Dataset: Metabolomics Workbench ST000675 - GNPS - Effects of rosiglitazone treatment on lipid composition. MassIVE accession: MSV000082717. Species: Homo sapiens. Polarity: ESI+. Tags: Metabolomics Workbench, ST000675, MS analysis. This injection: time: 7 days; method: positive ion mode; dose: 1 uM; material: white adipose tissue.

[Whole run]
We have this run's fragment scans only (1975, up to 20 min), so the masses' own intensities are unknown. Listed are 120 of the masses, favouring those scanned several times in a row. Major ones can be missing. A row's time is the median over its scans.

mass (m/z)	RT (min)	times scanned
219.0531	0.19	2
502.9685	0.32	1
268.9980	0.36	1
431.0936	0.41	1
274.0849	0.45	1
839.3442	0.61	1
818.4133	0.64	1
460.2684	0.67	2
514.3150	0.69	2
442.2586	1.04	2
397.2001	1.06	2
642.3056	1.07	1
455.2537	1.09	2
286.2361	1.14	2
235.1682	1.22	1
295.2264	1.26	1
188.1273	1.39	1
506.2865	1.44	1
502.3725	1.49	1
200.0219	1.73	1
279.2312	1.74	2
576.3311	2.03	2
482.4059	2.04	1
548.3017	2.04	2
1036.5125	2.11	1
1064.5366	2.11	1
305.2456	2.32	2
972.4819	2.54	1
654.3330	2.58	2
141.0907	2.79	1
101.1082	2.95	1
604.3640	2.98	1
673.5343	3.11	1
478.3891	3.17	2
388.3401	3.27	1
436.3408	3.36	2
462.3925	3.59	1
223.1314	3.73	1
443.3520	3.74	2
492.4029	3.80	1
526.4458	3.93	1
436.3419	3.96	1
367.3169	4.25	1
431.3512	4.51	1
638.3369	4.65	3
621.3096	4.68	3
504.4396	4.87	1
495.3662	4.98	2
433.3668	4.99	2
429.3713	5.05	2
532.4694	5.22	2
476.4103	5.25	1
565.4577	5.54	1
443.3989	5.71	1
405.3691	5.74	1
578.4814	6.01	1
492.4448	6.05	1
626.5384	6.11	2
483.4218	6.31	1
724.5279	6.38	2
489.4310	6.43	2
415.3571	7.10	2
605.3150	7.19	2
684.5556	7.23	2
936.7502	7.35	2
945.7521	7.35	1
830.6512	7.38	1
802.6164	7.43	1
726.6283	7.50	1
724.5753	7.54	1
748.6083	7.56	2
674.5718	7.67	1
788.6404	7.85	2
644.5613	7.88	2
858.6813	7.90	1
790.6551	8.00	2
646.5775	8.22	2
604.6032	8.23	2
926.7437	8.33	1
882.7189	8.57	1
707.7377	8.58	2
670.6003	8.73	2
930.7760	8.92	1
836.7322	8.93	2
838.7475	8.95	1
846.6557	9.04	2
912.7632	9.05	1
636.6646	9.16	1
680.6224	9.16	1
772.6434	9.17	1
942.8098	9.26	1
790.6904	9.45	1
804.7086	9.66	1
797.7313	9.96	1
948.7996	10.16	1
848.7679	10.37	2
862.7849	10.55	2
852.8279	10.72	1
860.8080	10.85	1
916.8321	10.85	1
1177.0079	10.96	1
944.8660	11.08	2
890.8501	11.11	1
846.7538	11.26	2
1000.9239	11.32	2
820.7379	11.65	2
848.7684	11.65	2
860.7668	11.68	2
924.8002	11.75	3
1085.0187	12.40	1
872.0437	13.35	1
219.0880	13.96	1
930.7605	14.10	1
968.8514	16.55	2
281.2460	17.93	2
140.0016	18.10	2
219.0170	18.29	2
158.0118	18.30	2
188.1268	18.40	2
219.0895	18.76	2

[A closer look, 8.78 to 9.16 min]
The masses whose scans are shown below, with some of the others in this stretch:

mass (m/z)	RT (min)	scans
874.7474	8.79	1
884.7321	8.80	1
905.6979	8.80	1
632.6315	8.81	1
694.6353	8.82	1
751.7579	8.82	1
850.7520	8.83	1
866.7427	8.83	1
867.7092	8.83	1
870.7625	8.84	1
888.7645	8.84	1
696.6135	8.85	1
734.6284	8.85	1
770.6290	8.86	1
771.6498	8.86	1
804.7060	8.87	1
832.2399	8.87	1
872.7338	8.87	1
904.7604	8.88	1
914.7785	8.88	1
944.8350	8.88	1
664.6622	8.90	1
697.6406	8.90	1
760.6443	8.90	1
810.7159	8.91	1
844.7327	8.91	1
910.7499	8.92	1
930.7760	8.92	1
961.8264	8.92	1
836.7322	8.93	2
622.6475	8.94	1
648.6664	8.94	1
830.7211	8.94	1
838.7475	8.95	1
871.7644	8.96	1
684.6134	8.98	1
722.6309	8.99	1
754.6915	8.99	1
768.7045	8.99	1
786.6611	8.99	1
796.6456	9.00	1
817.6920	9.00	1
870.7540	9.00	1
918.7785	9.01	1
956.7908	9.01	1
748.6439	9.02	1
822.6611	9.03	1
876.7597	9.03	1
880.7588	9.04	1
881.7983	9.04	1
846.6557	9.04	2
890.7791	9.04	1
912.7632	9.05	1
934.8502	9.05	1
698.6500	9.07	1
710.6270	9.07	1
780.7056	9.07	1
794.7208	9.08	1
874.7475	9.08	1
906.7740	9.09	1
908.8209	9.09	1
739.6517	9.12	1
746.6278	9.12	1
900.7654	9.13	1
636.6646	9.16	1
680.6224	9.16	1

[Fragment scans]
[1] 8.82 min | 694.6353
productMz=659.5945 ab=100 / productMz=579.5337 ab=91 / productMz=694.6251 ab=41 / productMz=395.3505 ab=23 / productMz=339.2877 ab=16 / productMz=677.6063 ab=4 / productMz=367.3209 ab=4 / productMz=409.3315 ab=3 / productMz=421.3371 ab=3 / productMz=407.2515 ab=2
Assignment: Lipid: DG 18:1_22:1 (C43H80O5, [M+NH4]+). Double-bond positions are not determined.
Peaks: m/z 339.2877 C21H39O3+ | m/z 395.3505 C25H47O3+ | m/z 579.5337 C37H71O4+ | m/z 659.5945 C43H79O4+ (H2O + NH3 lost) | m/z 677.6063 C43H81O5+ (NH3 lost)

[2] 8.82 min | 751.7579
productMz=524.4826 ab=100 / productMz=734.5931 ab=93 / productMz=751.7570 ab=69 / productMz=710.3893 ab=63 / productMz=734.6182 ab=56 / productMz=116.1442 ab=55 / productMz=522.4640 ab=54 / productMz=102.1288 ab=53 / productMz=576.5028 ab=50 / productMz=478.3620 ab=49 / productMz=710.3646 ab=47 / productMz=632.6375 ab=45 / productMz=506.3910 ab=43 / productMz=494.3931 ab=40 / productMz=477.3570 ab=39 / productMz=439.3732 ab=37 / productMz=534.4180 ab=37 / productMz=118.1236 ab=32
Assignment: Low-mass fragments fit 118.1236 C6H16NO+, 116.1442 C7H18N+, 102.1288 C6H16N+. Formula: undetermined. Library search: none.

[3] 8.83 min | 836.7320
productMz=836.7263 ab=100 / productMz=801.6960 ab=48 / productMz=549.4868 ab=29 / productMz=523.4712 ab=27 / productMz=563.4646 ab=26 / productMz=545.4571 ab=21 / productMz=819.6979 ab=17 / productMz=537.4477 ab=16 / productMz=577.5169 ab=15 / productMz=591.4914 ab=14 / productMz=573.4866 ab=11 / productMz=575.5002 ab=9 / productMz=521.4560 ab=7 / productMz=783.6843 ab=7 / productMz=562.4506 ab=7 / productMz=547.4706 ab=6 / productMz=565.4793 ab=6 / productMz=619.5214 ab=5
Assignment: Losses from the precursor: H2O + NH3 to 801.6960. Formula: undetermined. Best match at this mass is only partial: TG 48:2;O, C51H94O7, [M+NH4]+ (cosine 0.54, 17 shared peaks). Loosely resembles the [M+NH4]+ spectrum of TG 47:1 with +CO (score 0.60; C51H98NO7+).

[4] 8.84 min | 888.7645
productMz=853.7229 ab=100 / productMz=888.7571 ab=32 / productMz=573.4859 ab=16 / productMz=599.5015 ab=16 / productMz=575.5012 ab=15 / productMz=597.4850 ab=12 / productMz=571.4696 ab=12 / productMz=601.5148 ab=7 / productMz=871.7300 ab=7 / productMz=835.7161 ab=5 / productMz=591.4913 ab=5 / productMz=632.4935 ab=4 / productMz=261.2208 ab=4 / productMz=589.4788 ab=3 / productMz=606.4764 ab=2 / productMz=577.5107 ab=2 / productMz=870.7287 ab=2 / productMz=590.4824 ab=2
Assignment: Likely formula C55H98O7 ([M+NH4]+, ion C55H102NO7+). Class: Glycerolipids.
Peaks: m/z 571.4696 C37H63O4+ | m/z 573.4859 C37H65O4+ | m/z 575.5012 C37H67O4+ | m/z 599.5015 C39H67O4+ | m/z 632.4935 C38H66NO6+ | m/z 835.7161 C55H95O5+ (2 H2O + NH3 lost) | m/z 853.7229 C55H97O6+ (H2O + NH3 lost) | m/z 888.7571 precursor

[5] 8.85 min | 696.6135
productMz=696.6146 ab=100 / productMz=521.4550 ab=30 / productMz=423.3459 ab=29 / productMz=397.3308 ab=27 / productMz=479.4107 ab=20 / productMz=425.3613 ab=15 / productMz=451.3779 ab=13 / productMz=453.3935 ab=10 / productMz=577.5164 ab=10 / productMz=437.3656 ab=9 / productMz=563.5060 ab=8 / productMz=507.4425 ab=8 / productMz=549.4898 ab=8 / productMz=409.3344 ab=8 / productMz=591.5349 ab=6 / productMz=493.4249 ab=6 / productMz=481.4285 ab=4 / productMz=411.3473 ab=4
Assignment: [M+NH4]+ of TG 39:1, C42H78O6 (rule-based lipid annotation).
Peaks: m/z 397.3308 C24H45O4+ | m/z 409.3344 C25H45O4+ | m/z 411.3473 C25H47O4+ | m/z 423.3459 C26H47O4+ | m/z 425.3613 C26H49O4+ | m/z 437.3656 C27H49O4+ | m/z 451.3779 C28H51O4+ | m/z 453.3935 C28H53O4+ | m/z 479.4107 C30H55O4+ | m/z 481.4285 C30H57O4+ | m/z 493.4249 C31H57O4+ | m/z 507.4425 C32H59O4+ | m/z 521.4550 C33H61O4+ | m/z 549.4898 C35H65O4+ | m/z 563.5060 C36H67O4+ | m/z 577.5164 C37H69O4+ | m/z 591.5349 C38H71O4+ | m/z 696.6146 precursor

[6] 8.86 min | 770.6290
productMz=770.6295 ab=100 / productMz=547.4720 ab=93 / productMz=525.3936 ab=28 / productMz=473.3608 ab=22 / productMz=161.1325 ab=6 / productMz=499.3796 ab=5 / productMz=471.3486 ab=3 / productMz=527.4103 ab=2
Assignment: Ion formula probably C48H84NO6+.
Peaks: m/z 161.1325 C12H17+ | m/z 473.3608 C30H49O4+ | m/z 499.3796 C32H51O4+ | m/z 525.3936 C34H53O4+ | m/z 547.4720 C35H63O4+ | m/z 770.6295 precursor

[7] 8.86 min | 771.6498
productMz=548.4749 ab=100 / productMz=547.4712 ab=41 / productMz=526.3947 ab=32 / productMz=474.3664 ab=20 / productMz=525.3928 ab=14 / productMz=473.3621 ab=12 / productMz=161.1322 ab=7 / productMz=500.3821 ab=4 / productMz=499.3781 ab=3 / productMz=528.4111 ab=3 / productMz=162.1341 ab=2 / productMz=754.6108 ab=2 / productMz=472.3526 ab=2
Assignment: Ion formula probably C49H87O6+.

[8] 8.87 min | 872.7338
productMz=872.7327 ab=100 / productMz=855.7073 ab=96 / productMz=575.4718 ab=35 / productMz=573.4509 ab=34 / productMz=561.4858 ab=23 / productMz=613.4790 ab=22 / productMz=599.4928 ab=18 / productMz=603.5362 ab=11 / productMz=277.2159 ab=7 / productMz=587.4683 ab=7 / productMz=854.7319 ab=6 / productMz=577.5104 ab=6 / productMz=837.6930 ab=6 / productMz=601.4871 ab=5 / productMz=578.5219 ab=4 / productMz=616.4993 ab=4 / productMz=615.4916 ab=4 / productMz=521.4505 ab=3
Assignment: Likely formula C54H94O7 ([M+NH4]+, ion C54H98NO7+). Class: Glycerolipids.
Peaks: m/z 277.2159 C18H29O2+ | m/z 561.4858 C36H65O4+ | m/z 573.4509 C36H61O5+ | m/z 575.4718 C36H63O5+ | m/z 587.4683 C37H63O5+ | m/z 601.4871 C38H65O5+ | m/z 603.5362 C39H71O4+ | m/z 613.4790 C39H65O5+ | m/z 616.4993 C38H66NO5+ | m/z 837.6930 C54H93O6+ (H2O + NH3 lost) | m/z 854.7319 C54H96NO6+ (H2O lost) | m/z 855.7073 C54H95O7+ (NH3 lost) | m/z 872.7327 precursor

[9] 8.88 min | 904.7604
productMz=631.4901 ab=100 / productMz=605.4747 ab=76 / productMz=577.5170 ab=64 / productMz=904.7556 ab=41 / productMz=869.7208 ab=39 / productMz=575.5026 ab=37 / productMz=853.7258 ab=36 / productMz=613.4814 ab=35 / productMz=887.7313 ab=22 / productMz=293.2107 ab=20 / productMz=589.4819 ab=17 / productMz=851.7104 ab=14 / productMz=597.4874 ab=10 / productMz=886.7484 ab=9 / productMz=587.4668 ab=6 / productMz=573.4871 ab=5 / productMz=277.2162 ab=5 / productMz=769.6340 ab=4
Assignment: Ion formula probably C55H102NO8+.
Peaks: m/z 277.2162 C18H29O2+ | m/z 293.2107 C18H29O3+ | m/z 573.4871 C37H65O4+ | m/z 575.5026 C37H67O4+ | m/z 577.5170 C37H69O4+ | m/z 587.4668 C37H63O5+ | m/z 589.4819 C37H65O5+ | m/z 605.4747 C37H65O6+ | m/z 631.4901 C39H67O6+ | m/z 851.7104 C55H95O6+ (2 H2O + NH3 lost) | m/z 869.7208 C55H97O7+ (H2O + NH3 lost) | m/z 886.7484 C55H100NO7+ (H2O lost) | m/z 887.7313 C55H99O8+ (NH3 lost) | m/z 904.7556 precursor

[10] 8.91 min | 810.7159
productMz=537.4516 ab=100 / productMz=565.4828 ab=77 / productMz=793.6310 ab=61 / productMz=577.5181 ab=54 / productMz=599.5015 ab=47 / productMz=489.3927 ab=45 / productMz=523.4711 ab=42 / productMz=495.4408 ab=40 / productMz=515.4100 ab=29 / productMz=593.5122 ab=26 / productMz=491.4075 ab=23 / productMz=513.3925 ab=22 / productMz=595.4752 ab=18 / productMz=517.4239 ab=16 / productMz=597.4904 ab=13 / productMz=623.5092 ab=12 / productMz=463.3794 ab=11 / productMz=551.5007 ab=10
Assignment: Ion formula probably C49H96NO7+. A better scan would help confirm this.
Peaks: m/z 495.4408 C31H59O4+ | m/z 523.4711 C33H63O4+ | m/z 537.4516 C33H61O5+ | m/z 551.5007 C35H67O4+ | m/z 565.4828 C35H65O5+ | m/z 577.5181 C37H69O4+ | m/z 593.5122 C37H69O5+

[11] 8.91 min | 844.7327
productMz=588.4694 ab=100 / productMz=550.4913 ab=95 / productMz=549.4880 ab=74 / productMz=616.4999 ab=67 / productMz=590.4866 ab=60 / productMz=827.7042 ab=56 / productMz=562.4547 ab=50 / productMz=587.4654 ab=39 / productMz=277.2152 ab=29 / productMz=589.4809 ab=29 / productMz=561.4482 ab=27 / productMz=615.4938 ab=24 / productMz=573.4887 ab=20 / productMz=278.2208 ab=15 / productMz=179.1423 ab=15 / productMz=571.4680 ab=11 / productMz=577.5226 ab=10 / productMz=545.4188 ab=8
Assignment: The ion is C53H98NO6+. Class: Glycerolipids.
Peaks: m/z 179.1423 C12H19O+ | m/z 277.2152 C18H29O2+ | m/z 545.4188 C34H57O5+ | m/z 549.4880 C35H65O4+ | m/z 561.4482 C35H61O5+ | m/z 573.4887 C37H65O4+ | m/z 577.5226 C37H69O4+ | m/z 587.4654 C37H63O5+ | m/z 589.4809 C37H65O5+ | m/z 616.4999 C38H66NO5+

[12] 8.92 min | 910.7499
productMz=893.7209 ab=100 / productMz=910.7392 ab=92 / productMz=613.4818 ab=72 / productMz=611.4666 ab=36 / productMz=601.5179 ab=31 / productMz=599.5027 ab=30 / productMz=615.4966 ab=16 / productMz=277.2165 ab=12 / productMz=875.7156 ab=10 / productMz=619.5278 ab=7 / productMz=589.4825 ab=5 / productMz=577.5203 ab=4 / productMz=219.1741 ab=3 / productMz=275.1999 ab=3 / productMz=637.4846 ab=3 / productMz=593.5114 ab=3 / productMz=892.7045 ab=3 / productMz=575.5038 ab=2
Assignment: Likely formula C57H96O7 ([M+NH4]+, ion C57H100NO7+). Class: Glycerolipids.
Peaks: m/z 277.2165 C18H29O2+ | m/z 577.5203 C37H69O4+ | m/z 589.4825 C37H65O5+ | m/z 599.5027 C39H67O4+ | m/z 601.5179 C39H69O4+ | m/z 611.4666 C39H63O5+ | m/z 613.4818 C39H65O5+ | m/z 615.4966 C39H67O5+ | m/z 619.5278 C39H71O5+ | m/z 875.7156 C57H95O6+ (H2O + NH3 lost) | m/z 893.7209 C57H97O7+ (NH3 lost)

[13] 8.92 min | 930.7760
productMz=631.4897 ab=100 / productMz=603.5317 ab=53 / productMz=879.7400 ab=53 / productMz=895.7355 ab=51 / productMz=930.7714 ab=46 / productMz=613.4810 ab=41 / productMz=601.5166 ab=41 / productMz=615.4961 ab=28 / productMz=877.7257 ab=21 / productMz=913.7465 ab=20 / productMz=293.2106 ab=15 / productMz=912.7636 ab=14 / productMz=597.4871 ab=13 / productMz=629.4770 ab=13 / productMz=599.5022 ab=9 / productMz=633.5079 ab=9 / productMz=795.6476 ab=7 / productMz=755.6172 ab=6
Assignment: Ion formula probably C57H104NO8+.
Peaks: m/z 293.2106 C18H29O3+ | m/z 597.4871 C39H65O4+ | m/z 599.5022 C39H67O4+ | m/z 601.5166 C39H69O4+ | m/z 603.5317 C39H71O4+ | m/z 613.4810 C39H65O5+ | m/z 615.4961 C39H67O5+ | m/z 629.4770 C39H65O6+ | m/z 631.4897 C39H67O6+ | m/z 633.5079 C39H69O6+ | m/z 755.6172 C48H83O6+ | m/z 877.7257 C57H97O6+ (2 H2O + NH3 lost) | m/z 895.7355 C57H99O7+ (H2O + NH3 lost) | m/z 912.7636 C57H102NO7+ (H2O lost) | m/z 913.7465 C57H101O8+ (NH3 lost) | m/z 930.7714 precursor

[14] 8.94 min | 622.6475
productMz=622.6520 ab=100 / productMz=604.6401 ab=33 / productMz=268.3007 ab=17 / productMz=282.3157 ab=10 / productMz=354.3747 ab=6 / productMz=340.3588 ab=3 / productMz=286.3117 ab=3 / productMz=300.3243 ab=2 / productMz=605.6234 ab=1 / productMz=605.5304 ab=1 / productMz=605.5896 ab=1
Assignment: Likely formula C41H83NO2 ([M+H]+, ion C41H84NO2+).
Ranked candidates for C41H83NO2 [M+H]+: 0.11 CCCCCCCCCCCCCCCCCCCCCCC(=O)NC(C)C(O)CCCCCCCCCCCCCCC (in silico) | 0.89 none of these
Peaks: m/z 268.3007 C18H38N+ | m/z 282.3157 C19H40N+ | m/z 286.3117 C18H40NO+ | m/z 300.3243 C19H42NO+ | m/z 340.3588 C22H46NO+ | m/z 354.3747 C23H48NO+ | m/z 604.6401 C41H82NO+ (H2O lost) | m/z 622.6520 precursor

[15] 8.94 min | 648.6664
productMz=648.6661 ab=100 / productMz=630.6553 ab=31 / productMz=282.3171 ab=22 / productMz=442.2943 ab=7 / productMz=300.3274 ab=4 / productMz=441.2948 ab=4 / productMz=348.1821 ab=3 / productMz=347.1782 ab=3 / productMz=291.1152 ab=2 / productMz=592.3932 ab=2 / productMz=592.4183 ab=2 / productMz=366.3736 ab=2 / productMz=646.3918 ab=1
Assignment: The ion is C43H86NO2+.
Peaks: m/z 282.3171 C19H40N+ | m/z 300.3274 C19H42NO+ | m/z 366.3736 C24H48NO+ | m/z 630.6553 C43H84NO+ (H2O lost) | m/z 648.6661 precursor

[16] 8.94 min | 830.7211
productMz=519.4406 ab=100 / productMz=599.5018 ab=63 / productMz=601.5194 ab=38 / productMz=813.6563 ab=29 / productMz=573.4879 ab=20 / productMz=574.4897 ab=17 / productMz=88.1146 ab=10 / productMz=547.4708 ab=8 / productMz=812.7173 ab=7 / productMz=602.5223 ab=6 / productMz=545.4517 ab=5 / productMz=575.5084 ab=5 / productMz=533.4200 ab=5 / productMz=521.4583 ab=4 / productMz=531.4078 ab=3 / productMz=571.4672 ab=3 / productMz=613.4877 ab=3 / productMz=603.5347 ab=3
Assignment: [M+NH4]+ of TG 49:4, C52H92O6 (rule-based lipid annotation). Only the total of carbons and double bonds is known.
Peaks: m/z 519.4406 C33H59O4+ | m/z 521.4583 C33H61O4+ | m/z 533.4200 C33H57O5+ | m/z 547.4708 C35H63O4+ | m/z 573.4879 C37H65O4+ | m/z 575.5084 C37H67O4+ | m/z 599.5018 C39H67O4+ | m/z 601.5194 C39H69O4+ | m/z 812.7173 C52H94NO5+ (H2O lost)

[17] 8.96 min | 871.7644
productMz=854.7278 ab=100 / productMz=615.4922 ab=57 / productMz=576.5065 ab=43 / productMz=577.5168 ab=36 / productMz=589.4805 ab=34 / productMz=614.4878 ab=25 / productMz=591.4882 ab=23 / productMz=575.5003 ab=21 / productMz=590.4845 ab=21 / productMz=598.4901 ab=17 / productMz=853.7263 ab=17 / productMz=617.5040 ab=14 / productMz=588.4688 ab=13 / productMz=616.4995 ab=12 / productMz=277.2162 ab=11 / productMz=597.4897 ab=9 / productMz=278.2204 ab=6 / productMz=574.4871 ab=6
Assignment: Ion formula probably C55H100NO6+. What was isolated is the M+1 isotope of that ion.

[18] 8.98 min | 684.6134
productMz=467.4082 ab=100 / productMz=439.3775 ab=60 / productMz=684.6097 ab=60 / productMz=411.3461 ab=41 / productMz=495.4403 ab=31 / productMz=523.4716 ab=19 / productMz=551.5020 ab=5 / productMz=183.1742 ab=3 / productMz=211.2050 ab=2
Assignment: triacylglycerol; TG 38:0; C41H78O6; [M+NH4]+.
Peaks: m/z 411.3461 C25H47O4+ | m/z 439.3775 C27H51O4+ | m/z 467.4082 C29H55O4+ | m/z 495.4403 C31H59O4+ | m/z 523.4716 C33H63O4+ | m/z 551.5020 C35H67O4+ | m/z 684.6097 precursor

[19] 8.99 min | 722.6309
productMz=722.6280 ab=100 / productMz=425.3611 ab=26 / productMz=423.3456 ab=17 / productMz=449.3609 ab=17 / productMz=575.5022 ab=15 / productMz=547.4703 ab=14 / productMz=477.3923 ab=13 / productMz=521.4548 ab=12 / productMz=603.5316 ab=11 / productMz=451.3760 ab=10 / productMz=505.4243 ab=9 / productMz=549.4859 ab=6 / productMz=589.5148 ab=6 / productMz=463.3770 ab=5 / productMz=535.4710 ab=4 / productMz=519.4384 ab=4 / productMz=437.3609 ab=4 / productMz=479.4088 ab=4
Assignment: triacylglycerol; TG 41:2; C44H80O6; [M+NH4]+.
Peaks: m/z 423.3456 C26H47O4+ | m/z 425.3611 C26H49O4+ | m/z 437.3609 C27H49O4+ | m/z 449.3609 C28H49O4+ | m/z 451.3760 C28H51O4+ | m/z 463.3770 C29H51O4+ | m/z 477.3923 C30H53O4+ | m/z 479.4088 C30H55O4+ | m/z 505.4243 C32H57O4+ | m/z 519.4384 C33H59O4+ | m/z 521.4548 C33H61O4+ | m/z 535.4710 C34H63O4+ | m/z 547.4703 C35H63O4+ | m/z 549.4859 C35H65O4+ | m/z 575.5022 C37H67O4+ | m/z 603.5316 C39H71O4+ | m/z 722.6280 precursor

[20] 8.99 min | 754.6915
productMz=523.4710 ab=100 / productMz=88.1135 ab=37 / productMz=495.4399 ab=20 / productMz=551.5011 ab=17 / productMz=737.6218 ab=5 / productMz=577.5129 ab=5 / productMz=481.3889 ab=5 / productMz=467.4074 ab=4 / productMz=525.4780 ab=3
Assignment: The ion is C46H92NO6+. Class: Glycerolipids.
Peaks: m/z 467.4074 C29H55O4+ | m/z 495.4399 C31H59O4+ | m/z 523.4710 C33H63O4+ | m/z 551.5011 C35H67O4+

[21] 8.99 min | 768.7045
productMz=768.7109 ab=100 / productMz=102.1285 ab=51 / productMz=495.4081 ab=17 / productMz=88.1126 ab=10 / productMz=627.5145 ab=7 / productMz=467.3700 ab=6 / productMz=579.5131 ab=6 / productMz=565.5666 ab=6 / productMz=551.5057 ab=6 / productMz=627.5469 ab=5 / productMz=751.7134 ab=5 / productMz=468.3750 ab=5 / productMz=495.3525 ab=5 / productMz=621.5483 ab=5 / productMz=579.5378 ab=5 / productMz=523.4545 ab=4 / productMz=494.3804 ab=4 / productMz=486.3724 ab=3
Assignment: Ion formula probably C47H94NO6+. Class: Glycerolipids.
Peaks: m/z 551.5057 C35H67O4+ | m/z 579.5378 C37H71O4+ | m/z 768.7109 precursor

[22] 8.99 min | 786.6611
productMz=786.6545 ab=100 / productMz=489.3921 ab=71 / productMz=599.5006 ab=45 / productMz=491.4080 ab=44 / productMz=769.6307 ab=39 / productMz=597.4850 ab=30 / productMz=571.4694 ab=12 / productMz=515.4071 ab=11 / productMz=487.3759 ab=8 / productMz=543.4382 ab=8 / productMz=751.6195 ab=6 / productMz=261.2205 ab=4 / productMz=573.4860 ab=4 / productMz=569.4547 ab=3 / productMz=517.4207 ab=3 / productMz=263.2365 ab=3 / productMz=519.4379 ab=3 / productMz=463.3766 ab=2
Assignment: Level 3: TG 46:5 | C49H84O6 | [M+NH4]+.
Peaks: m/z 261.2205 C18H29O+ | m/z 263.2365 C18H31O+ | m/z 487.3759 C31H51O4+ | m/z 489.3921 C31H53O4+ | m/z 491.4080 C31H55O4+ | m/z 515.4071 C33H55O4+ | m/z 543.4382 C35H59O4+ | m/z 569.4547 C37H61O4+ | m/z 571.4694 C37H63O4+ | m/z 573.4860 C37H65O4+ | m/z 597.4850 C39H65O4+ | m/z 599.5006 C39H67O4+ | m/z 751.6195 C49H83O5+ (H2O + NH3 lost) | m/z 769.6307 C49H85O6+ (NH3 lost) | m/z 786.6545 precursor

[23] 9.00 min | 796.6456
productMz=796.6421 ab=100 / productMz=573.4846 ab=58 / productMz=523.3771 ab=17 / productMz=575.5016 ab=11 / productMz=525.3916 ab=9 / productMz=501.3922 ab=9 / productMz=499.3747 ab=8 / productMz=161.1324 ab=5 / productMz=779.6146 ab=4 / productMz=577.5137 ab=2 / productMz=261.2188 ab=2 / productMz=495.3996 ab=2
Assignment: Ion formula probably C50H86NO6+.
Peaks: m/z 161.1324 C12H17+ | m/z 499.3747 C32H51O4+ | m/z 501.3922 C32H53O4+ | m/z 523.3771 C34H51O4+ | m/z 525.3916 C34H53O4+ | m/z 573.4846 C37H65O4+ | m/z 575.5016 C37H67O4+ | m/z 779.6146 C50H83O6+ (NH3 lost) | m/z 796.6421 precursor

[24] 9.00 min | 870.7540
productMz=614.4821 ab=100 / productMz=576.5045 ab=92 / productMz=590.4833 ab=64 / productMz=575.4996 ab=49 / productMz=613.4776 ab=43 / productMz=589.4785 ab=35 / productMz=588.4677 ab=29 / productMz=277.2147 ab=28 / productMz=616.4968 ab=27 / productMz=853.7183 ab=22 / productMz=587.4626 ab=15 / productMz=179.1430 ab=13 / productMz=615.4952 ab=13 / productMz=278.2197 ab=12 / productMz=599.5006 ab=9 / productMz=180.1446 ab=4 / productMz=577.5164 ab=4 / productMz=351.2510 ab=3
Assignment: The ion is C55H100NO6+. Class: Glycerolipids.
Peaks: m/z 179.1430 C12H19O+ | m/z 277.2147 C18H29O2+ | m/z 575.4996 C37H67O4+ | m/z 576.5045 C36H66NO4+ | m/z 588.4677 C36H62NO5+ | m/z 590.4833 C36H64NO5+ | m/z 599.5006 C39H67O4+ | m/z 614.4821 C38H64NO5+ | m/z 615.4952 C39H67O5+ | m/z 616.4968 C38H66NO5+

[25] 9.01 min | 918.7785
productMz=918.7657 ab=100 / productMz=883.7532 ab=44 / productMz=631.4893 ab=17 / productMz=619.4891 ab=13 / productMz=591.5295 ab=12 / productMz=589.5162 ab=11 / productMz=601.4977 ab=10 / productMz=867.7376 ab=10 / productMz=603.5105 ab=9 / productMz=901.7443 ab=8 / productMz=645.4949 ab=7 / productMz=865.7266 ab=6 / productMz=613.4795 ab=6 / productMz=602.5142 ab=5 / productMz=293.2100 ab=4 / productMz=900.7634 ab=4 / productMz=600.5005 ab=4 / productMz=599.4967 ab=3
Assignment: Ion formula probably C56H104NO8+. A better scan would help confirm this.

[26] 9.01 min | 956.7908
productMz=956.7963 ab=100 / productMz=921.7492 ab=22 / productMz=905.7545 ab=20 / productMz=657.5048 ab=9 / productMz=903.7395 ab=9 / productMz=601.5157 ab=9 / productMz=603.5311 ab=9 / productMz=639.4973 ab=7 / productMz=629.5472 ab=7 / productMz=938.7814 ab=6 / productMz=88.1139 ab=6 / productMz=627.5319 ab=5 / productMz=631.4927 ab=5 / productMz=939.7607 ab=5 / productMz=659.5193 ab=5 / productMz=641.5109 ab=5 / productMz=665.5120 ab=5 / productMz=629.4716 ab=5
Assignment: Ion formula probably C59H106NO8+.
Peaks: m/z 601.5157 C39H69O4+ | m/z 603.5311 C39H71O4+ | m/z 627.5319 C41H71O4+ | m/z 629.5472 C41H73O4+ | m/z 631.4927 C39H67O6+ | m/z 639.4973 C41H67O5+ | m/z 641.5109 C41H69O5+ | m/z 657.5048 C41H69O6+ | m/z 903.7395 C59H99O6+ (2 H2O + NH3 lost) | m/z 921.7492 C59H101O7+ (H2O + NH3 lost) | m/z 938.7814 C59H104NO7+ (H2O lost) | m/z 939.7607 C59H103O8+ (NH3 lost) | m/z 956.7963 precursor

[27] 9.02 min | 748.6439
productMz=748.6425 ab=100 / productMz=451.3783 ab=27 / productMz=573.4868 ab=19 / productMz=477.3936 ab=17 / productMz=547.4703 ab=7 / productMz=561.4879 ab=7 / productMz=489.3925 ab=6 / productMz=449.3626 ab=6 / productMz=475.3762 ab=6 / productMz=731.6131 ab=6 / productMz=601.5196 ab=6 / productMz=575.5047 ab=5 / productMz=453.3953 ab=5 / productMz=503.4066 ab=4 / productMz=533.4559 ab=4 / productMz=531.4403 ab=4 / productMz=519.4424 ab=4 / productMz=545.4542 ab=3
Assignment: Ion formula probably C46H86NO6+. Class: Glycerolipids.
Peaks: m/z 449.3626 C28H49O4+ | m/z 451.3783 C28H51O4+ | m/z 453.3953 C28H53O4+ | m/z 475.3762 C30H51O4+ | m/z 477.3936 C30H53O4+ | m/z 489.3925 C31H53O4+ | m/z 503.4066 C32H55O4+ | m/z 519.4424 C33H59O4+ | m/z 531.4403 C34H59O4+ | m/z 533.4559 C34H61O4+ | m/z 545.4542 C35H61O4+ | m/z 547.4703 C35H63O4+ | m/z 561.4879 C36H65O4+ | m/z 573.4868 C37H65O4+ | m/z 575.5047 C37H67O4+ | m/z 601.5196 C39H69O4+ | m/z 748.6425 precursor

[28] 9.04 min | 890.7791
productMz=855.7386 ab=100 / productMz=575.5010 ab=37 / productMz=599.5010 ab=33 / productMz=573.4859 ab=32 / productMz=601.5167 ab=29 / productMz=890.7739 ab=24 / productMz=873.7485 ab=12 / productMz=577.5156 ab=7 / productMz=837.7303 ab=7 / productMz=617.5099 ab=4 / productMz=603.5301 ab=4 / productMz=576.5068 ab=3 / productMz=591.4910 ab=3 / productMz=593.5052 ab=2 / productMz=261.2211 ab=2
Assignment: Likely formula C55H100O7 ([M+NH4]+, ion C55H104NO7+). Class: Glycerolipids.
Peaks: m/z 573.4859 C37H65O4+ | m/z 575.5010 C37H67O4+ | m/z 577.5156 C37H69O4+ | m/z 601.5167 C39H69O4+ | m/z 617.5099 C39H69O5+ | m/z 837.7303 C55H97O5+ (2 H2O + NH3 lost) | m/z 855.7386 C55H99O6+ (H2O + NH3 lost) | m/z 873.7485 C55H101O7+ (NH3 lost) | m/z 890.7739 precursor

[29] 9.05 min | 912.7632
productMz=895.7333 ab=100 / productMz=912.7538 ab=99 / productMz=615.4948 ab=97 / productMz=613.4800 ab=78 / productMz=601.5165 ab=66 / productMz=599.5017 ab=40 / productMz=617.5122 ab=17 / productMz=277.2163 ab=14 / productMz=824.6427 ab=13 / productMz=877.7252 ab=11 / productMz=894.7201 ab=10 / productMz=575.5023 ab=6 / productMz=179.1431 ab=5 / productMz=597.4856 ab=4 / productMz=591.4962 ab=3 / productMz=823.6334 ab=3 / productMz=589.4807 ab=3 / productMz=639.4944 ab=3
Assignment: C57H98O7, [M+NH4]+: TG 54:6;O or an isomer (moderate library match). Compound class: triacylglycerol.
Peaks: m/z 179.1431 C12H19O+ | m/z 277.2163 C18H29O2+ | m/z 601.5165 C39H69O4+ | m/z 613.4800 C39H65O5+ | m/z 615.4948 C39H67O5+ | m/z 895.7333 C57H99O7+ (NH3 lost)

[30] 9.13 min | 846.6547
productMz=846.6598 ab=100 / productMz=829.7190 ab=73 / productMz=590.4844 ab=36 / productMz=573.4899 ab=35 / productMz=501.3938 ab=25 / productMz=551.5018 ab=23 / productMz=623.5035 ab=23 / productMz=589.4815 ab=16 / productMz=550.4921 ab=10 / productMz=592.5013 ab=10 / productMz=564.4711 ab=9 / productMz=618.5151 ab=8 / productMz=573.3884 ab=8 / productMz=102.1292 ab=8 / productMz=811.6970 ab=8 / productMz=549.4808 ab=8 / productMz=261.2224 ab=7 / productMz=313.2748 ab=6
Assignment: Low-mass fragments fit 102.1292 C6H16N+. Formula: undetermined. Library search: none.

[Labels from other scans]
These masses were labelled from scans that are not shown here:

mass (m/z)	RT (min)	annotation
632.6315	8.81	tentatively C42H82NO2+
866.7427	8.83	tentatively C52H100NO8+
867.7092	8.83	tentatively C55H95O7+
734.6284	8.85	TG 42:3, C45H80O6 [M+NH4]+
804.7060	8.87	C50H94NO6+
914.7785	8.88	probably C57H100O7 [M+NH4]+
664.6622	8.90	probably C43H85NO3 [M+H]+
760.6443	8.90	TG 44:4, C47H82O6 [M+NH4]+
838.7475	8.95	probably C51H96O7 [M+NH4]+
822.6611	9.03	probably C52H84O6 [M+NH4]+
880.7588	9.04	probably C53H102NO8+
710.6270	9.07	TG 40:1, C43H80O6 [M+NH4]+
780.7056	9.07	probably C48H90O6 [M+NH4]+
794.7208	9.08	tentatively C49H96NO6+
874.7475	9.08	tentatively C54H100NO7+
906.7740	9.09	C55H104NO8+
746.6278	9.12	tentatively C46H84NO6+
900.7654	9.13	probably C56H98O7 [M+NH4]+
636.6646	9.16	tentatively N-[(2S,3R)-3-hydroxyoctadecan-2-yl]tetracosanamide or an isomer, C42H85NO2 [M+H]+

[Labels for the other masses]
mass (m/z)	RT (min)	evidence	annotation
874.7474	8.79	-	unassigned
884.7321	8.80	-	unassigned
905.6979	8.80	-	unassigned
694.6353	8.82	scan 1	DG 18:1_22:1, C43H80O5 [M+NH4]+
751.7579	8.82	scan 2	unassigned
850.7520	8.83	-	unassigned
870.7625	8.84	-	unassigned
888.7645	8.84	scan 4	probably C55H98O7 [M+NH4]+
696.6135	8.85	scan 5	TG 39:1, C42H78O6 [M+NH4]+
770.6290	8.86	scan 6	tentatively C48H84NO6+
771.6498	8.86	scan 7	tentatively C49H87O6+
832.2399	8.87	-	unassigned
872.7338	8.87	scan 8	probably C54H94O7 [M+NH4]+
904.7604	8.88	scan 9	tentatively C55H102NO8+
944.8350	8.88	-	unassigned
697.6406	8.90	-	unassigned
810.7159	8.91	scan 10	tentatively C49H96NO7+
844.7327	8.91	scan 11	C53H98NO6+
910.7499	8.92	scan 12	probably C57H96O7 [M+NH4]+
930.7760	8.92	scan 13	tentatively C57H104NO8+
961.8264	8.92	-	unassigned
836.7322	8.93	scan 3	unassigned
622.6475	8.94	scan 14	probably C41H83NO2 [M+H]+
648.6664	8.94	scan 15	C43H86NO2+
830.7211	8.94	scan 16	TG 49:4, C52H92O6 [M+NH4]+
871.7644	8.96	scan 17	perhaps an isotope peak of C55H100NO6+
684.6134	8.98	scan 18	TG 38:0, C41H78O6 [M+NH4]+
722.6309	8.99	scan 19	TG 41:2, C44H80O6 [M+NH4]+
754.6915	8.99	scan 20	C46H92NO6+
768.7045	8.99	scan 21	tentatively C47H94NO6+
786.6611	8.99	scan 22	TG 46:5, C49H84O6 [M+NH4]+
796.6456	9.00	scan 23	tentatively C50H86NO6+
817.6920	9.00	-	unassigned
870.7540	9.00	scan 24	C55H100NO6+
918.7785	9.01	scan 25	tentatively C56H104NO8+
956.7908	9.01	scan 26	tentatively C59H106NO8+
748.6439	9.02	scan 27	tentatively C46H86NO6+
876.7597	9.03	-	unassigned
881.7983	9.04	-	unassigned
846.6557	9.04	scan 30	unassigned
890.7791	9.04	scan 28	probably C55H100O7 [M+NH4]+
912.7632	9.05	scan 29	tentatively TG 54:6;O or an isomer, C57H98O7 [M+NH4]+
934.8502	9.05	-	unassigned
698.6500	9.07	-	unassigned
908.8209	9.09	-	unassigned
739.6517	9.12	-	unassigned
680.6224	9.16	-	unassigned